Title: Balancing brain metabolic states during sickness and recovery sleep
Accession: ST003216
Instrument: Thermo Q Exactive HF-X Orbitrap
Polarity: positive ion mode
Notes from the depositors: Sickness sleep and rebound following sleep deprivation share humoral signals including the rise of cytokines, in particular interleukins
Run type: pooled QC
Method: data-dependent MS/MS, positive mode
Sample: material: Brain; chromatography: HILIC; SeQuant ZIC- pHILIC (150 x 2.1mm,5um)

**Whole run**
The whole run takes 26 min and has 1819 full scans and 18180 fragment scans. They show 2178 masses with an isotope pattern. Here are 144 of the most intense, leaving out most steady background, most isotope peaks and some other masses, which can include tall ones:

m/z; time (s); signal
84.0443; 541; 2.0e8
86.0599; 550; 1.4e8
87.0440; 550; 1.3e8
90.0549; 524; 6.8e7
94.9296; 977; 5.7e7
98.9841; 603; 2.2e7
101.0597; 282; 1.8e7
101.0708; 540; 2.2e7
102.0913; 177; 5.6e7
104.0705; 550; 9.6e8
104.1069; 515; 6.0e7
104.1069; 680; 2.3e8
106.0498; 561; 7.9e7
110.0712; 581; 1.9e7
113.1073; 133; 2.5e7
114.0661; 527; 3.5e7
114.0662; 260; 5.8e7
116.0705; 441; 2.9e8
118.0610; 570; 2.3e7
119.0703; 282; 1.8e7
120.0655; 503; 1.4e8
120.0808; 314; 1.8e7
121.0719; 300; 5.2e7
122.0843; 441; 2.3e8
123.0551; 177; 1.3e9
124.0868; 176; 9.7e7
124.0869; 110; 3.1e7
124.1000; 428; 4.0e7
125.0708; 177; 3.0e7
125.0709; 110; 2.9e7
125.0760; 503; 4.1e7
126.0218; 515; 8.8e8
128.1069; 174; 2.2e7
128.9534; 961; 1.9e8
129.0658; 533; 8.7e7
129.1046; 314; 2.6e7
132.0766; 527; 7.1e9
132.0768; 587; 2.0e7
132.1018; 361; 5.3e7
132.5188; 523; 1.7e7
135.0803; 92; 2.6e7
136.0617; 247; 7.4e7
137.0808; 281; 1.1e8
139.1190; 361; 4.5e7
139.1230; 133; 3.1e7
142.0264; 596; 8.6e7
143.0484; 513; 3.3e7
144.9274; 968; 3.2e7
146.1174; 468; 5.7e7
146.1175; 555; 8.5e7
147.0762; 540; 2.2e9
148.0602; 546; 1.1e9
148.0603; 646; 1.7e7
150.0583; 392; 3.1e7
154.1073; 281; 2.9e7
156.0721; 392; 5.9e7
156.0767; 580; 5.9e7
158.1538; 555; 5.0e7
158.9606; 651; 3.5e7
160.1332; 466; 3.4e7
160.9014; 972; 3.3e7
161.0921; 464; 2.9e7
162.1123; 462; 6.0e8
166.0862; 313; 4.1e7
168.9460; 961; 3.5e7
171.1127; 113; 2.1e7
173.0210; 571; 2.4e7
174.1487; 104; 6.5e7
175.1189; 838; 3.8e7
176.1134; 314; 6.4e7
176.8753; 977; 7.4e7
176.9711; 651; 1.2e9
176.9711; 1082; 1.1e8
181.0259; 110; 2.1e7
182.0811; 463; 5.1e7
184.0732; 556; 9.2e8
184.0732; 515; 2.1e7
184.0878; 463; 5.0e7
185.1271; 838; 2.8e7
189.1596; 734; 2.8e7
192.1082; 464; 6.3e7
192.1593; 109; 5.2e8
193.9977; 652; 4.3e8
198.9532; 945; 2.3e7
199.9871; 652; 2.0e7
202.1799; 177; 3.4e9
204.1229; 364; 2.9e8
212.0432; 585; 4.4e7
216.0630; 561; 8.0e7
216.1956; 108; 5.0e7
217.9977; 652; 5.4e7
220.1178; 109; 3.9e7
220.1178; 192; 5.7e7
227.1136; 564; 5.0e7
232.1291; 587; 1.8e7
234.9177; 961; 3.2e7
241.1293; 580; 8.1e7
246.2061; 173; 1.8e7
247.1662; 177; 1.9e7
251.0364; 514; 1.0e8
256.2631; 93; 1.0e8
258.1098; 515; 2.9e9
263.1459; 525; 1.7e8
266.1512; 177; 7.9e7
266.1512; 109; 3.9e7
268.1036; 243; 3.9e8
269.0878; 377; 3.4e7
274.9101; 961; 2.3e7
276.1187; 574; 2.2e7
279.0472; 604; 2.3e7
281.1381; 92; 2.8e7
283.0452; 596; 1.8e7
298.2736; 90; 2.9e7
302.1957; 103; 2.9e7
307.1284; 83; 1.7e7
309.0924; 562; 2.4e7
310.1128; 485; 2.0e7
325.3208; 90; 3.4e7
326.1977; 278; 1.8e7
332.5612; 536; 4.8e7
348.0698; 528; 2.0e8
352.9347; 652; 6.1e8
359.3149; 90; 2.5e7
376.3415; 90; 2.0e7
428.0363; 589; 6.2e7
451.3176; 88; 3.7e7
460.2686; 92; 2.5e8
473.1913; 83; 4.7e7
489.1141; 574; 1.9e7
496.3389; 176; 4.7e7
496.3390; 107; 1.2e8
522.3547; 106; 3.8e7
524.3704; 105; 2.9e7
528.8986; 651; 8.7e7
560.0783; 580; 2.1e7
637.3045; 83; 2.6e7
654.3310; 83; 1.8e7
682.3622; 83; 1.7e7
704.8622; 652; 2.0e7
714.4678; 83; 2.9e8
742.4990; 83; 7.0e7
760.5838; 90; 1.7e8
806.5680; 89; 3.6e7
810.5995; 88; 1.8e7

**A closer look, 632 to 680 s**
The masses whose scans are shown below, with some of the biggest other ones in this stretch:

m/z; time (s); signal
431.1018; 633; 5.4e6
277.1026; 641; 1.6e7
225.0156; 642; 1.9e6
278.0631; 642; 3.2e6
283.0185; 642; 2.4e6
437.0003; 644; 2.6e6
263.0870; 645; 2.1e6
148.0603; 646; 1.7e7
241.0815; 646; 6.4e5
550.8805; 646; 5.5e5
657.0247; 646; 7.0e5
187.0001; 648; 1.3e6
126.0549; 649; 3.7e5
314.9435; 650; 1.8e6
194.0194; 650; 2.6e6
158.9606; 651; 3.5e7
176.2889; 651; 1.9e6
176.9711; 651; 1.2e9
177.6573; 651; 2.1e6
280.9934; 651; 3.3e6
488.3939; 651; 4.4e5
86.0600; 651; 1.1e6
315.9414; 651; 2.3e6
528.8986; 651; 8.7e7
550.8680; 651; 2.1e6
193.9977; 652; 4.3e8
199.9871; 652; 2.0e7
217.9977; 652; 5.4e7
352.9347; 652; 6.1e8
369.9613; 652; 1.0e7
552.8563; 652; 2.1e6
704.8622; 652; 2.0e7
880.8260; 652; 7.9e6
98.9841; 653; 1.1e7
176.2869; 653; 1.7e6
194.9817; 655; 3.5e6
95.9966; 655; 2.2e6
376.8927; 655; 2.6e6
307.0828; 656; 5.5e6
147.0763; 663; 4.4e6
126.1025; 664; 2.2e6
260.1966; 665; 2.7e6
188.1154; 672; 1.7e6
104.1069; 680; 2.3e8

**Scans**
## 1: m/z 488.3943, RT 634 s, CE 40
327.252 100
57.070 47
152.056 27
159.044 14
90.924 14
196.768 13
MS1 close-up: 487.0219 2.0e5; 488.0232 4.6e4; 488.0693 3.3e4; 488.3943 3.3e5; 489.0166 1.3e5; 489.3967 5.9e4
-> Ion C27H54NO6+, likely [M+NH4]+ of C27H50O6; structure open. Likely class: Glycerolipids.
Assigned peaks: 57.070: C4H9+; 159.044: C10H7O2+; 327.252: C19H35O4+

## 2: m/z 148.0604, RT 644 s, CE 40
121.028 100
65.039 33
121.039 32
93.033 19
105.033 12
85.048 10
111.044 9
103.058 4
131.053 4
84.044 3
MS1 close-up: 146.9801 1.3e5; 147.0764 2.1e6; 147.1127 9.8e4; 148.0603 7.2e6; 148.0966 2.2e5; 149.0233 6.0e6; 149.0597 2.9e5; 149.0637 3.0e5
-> Composition C5H10NO4+; not identified further. Much of the strong signal is not assigned to this ion.

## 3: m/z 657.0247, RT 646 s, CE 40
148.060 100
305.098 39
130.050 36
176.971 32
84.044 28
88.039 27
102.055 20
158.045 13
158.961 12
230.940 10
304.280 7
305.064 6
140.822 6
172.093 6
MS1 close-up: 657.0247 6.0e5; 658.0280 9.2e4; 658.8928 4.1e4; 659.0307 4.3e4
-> Small ions: 148.060 C5H10NO4+, 130.050 C5H8NO3+, 102.055 C4H8NO2+, 88.039 C3H6NO2+, 84.044 C4H6NO+. Often a marker: 84.044 (glutamate or glutamine fragment); isomers are possible. Formula: undetermined. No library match.

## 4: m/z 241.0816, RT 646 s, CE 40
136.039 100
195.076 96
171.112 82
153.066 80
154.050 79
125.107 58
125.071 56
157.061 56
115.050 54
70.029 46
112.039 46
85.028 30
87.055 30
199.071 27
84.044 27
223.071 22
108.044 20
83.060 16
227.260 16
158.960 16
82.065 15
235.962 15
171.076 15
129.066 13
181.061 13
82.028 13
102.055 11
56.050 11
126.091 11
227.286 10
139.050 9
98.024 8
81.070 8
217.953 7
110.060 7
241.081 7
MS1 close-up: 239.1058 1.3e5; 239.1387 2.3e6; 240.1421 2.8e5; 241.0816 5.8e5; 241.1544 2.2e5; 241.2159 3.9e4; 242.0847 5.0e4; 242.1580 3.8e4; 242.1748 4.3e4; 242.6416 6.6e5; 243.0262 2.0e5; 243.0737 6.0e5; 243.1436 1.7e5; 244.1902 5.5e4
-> Composition C10H13N2O5+; not identified further. Likely class: Carboxylic acids and derivatives.
Assigned peaks: 56.050: C3H6N+; 70.029: C3H4NO+; 81.070: C6H9+; 82.028: C4H4NO+; 82.065: C5H8N+; 83.060: C4H7N2+; 84.044: C4H6NO+; 85.028: C4H5O2+; 87.055: C3H7N2O+; 98.024: C4H4NO2+; 102.055: C4H8NO2+; 108.044: C6H6NO+; 110.060: C6H8NO+; 112.039: C5H6NO2+; 115.050: C4H7N2O2+; 125.071: C6H9N2O+; 125.107: C7H13N2+; 126.091: C7H12NO+; 129.066: C5H9N2O2+; 136.039: C7H6NO2+; 139.050: C6H7N2O2+; 153.066: C7H9N2O2+ (loss of C3H4O3); 154.050: C7H8NO3+ (loss of C3H5NO2); 157.061: C6H9N2O3+ (loss of C4H4O2); 171.076: C7H11N2O3+ (loss of C3H2O2); 181.061: C8H9N2O3+ (loss of C2H4O2); 195.076: C9H11N2O3+ (loss of CH2O2); 199.071: C8H11N2O4+ (loss of C2H2O); 223.071: C10H11N2O4+ (loss of H2O); 241.081: precursor

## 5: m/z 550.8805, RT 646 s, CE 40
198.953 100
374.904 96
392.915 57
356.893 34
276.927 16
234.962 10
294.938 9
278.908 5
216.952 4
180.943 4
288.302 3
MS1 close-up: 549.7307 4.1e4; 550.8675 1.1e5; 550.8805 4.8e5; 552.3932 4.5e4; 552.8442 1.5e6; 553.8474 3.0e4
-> Likely inorganic or metal-containing ion.

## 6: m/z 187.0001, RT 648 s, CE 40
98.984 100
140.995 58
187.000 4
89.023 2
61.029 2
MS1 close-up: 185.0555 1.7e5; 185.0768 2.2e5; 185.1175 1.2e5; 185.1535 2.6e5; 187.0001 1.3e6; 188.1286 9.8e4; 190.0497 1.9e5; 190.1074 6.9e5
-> Likely 3-phosphoglyceric acid, O=C(O)C(O)COP(=O)(O)O (C3H7O7P, [M+H]+). Likely class: Organooxygen compounds.
Assigned peaks: 98.984: H4O4P+ (loss of C3H4O3); 140.995: C2H6O5P+ (loss of CH2O2); 187.000: precursor
Chance of each structure for C3H7O7P [M+H]+: 3-phosphoglyceric acid, O=C(O)C(O)COP(=O)(O)O (72%); 2-phosphoglyceric acid, O=C(O)C(CO)OP(=O)(O)O (7%); none of these (21%)

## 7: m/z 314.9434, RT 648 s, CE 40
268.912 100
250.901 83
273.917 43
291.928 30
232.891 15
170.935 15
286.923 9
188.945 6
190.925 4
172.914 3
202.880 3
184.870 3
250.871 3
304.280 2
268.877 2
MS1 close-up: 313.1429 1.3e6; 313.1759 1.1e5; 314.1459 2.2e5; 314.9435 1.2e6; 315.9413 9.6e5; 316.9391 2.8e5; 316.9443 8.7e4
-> Likely inorganic or metal-containing ion.

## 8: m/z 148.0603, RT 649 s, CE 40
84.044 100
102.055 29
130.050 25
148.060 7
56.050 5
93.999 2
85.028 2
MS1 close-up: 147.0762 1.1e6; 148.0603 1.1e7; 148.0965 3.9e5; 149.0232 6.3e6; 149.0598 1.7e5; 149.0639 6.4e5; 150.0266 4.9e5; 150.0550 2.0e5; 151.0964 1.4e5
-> C5H9NO4, seen as [M+H]+. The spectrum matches glutamic acid, NC(CCC(=O)O)C(=O)O (MSI level 2). Stereochemistry is not determined.
Assigned peaks: 56.050: C3H6N+ (loss of C2H4O4); 84.044: C4H6NO+ (loss of CH2O2 + H2O); 85.028: C4H5O2+ (loss of CH5NO2); 102.055: C4H8NO2+ (loss of CH2O2); 130.050: C5H8NO3+ (loss of H2O); 148.060: precursor

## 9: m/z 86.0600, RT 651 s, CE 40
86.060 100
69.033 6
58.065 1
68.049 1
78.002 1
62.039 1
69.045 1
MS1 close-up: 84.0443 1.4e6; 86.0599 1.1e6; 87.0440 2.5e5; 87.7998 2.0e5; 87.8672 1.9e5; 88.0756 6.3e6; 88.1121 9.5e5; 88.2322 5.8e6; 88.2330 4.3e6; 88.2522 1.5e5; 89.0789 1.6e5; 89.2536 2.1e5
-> Composition C4H8NO+; not identified further.
Assigned peaks: 58.065: C3H8N+ (loss of CO); 68.049: C4H6N+ (loss of H2O); 69.033: C4H5O+ (loss of NH3); 86.060: precursor

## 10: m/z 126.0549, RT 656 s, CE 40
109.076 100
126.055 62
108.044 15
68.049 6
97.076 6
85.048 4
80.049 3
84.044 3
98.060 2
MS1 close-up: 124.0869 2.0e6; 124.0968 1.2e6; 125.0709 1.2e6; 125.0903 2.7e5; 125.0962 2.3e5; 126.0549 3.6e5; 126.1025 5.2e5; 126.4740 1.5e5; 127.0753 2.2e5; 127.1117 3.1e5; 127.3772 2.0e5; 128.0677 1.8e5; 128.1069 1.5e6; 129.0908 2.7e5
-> Ion C6H8NO2+, likely [M+H]+ of C6H7NO2; structure open. The spectrum may be mixed.

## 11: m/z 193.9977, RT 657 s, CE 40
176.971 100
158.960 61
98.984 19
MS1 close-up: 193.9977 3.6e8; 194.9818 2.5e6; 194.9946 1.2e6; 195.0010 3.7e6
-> Likely Medronic acid, O=P(O)(O)CP(=O)(O)O (CH6O6P2, [M+NH4]+). Likely class: Organic phosphonic acids and derivatives.
Assigned peaks: 158.960: CH5O5P2+ (loss of H2O + NH3); 176.971: CH7O6P2+ (loss of NH3)
Chance of each structure for CH6O6P2 [M+NH4]+: Medronic acid, O=P(O)(O)CP(=O)(O)O (80%); none of these (20%)

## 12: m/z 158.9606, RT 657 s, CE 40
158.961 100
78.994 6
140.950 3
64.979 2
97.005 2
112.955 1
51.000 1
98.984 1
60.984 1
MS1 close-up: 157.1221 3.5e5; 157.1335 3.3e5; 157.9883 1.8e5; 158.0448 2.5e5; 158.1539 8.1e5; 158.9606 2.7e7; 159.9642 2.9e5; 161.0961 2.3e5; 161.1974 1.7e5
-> Comes out with scan 11, whose fragments include this mass, so it may be a piece broken off in the ion source. Going by this scan only: Composition CH5O5P2+; not identified further. Likely class: Organic phosphonic acids and derivatives.
Assigned peaks: 112.955: H3O3P2+ (loss of CH2O2); 140.950: CH3O4P2+ (loss of H2O); 158.961: precursor

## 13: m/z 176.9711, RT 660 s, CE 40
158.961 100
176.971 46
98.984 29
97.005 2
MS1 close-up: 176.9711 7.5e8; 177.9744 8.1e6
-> Comes out with scan 11, and together they fit one molecule, CH6O6P2, as [M+NH4]+ there and [M+H]+ here. [M+H]+ of CH6O6P2; best candidate, uncertain: Medronic acid, O=P(O)(O)CP(=O)(O)O. Likely class: Organic phosphonic acids and derivatives.
Assigned peaks: 158.961: CH5O5P2+ (loss of H2O); 176.971: precursor
Chance of each structure for CH6O6P2 [M+H]+: Medronic acid, O=P(O)(O)CP(=O)(O)O (51%); none of these (49%)

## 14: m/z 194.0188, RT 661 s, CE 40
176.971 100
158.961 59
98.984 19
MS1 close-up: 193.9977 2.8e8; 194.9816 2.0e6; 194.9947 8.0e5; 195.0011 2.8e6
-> Likely inorganic or metal-containing ion. The spectrum may be mixed.

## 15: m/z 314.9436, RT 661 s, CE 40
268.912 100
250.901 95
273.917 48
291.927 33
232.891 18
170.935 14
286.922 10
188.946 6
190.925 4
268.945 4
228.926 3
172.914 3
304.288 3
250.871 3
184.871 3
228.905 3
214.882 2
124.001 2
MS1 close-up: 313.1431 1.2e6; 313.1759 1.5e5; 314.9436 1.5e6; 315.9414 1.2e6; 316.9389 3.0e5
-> Likely inorganic or metal-containing ion.

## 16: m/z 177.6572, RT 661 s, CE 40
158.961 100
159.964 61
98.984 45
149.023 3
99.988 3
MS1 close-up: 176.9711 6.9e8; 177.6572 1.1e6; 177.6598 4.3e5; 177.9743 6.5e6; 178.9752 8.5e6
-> Likely inorganic or metal-containing ion. The spectrum may be mixed.

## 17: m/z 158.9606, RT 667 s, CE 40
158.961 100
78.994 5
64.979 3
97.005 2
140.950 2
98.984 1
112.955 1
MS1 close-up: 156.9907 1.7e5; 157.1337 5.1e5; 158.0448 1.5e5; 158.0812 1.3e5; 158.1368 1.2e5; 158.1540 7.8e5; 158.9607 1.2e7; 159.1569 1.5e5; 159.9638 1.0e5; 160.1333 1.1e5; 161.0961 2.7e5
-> Elutes with scan 11, which has this ion among its fragments, so it may be a piece formed before the scan. From this scan alone: Composition CH5O5P2+; not identified further.
Assigned peaks: 112.955: H3O3P2+ (loss of CH2O2); 140.950: CH3O4P2+ (loss of H2O); 158.961: precursor

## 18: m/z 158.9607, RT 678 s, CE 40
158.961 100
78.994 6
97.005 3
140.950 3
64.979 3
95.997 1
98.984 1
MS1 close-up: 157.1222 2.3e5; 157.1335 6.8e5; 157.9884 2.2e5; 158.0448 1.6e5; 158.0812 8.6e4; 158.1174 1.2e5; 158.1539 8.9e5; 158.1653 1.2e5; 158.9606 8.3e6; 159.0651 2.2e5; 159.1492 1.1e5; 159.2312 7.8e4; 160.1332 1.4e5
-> This mass peaks at the same time as that of scan 11, which has this ion among its fragments, so it may be a piece broken off in the ion source. Going by this scan only: Composition CH5O5P2+; not identified further. Likely class: Organic phosphonic acids and derivatives.
Assigned peaks: 140.950: CH3O4P2+ (loss of H2O); 158.961: precursor

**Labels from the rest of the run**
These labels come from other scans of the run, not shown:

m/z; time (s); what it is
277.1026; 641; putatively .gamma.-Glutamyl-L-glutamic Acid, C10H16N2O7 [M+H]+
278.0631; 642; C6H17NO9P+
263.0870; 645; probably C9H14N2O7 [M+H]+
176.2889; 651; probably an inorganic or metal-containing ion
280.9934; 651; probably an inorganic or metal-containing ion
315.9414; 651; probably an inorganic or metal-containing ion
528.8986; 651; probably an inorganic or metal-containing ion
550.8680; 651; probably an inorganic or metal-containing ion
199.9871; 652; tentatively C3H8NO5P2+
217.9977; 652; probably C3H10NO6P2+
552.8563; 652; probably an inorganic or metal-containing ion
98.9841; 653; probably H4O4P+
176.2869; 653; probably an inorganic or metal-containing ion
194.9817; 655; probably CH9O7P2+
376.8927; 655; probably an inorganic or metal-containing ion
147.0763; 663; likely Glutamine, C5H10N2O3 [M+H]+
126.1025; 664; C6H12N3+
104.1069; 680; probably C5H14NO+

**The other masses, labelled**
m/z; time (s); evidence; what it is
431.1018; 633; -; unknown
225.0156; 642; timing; probably [M+H-2H2O]+ of the molecule that gives 278.0631 (C6H13O9P)
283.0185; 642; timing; probably [M+Na]+ of the molecule that gives 278.0631 (C6H13O9P)
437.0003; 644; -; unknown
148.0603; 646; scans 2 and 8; putatively glutamic acid, C5H9NO4 [M+H]+
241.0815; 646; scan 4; C10H13N2O5+
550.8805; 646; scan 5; probably an inorganic or metal-containing ion
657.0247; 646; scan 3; unknown
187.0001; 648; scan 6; likely 3-phosphoglyceric acid, C3H7O7P [M+H]+
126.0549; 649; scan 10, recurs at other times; probably C6H7NO2 [M+H]+ (the spectrum may be mixed) (perhaps background, or a peak's tail)
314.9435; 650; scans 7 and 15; probably an inorganic or metal-containing ion
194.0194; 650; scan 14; probably an inorganic or metal-containing ion
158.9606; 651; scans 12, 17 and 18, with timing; CH5O5P2+, probably an in-source fragment of the molecule that gives 193.9977 (likely Medronic acid)
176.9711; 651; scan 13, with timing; probably [M+H]+ of the molecule that gives 193.9977 (likely Medronic acid)
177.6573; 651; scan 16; probably an inorganic or metal-containing ion
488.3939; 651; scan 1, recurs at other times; probably C27H50O6 [M+NH4]+ (perhaps background, or a peak's tail)
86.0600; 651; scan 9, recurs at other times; C4H8NO+ (perhaps background, or a peak's tail)
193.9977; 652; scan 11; likely Medronic acid, CH6O6P2 [M+NH4]+
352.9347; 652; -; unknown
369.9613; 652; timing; probably [2M+NH4]+ of the molecule that gives 193.9977 (likely Medronic acid)
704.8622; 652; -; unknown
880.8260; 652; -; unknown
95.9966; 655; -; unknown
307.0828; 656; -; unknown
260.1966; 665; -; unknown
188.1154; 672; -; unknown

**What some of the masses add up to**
- At 642 s, 3 masses probably come from one molecule, C6H13O9P: 278.0631 [M+NH4]+, 283.0185 [M+Na]+ and 225.0156 [M+H-2H2O]+.
- At 652 s, 4 masses probably come from one molecule, likely Medronic acid (CH6O6P2): 193.9977 [M+NH4]+, 176.9711 [M+H]+, 369.9613 [2M+NH4]+ and 158.9606 fragment.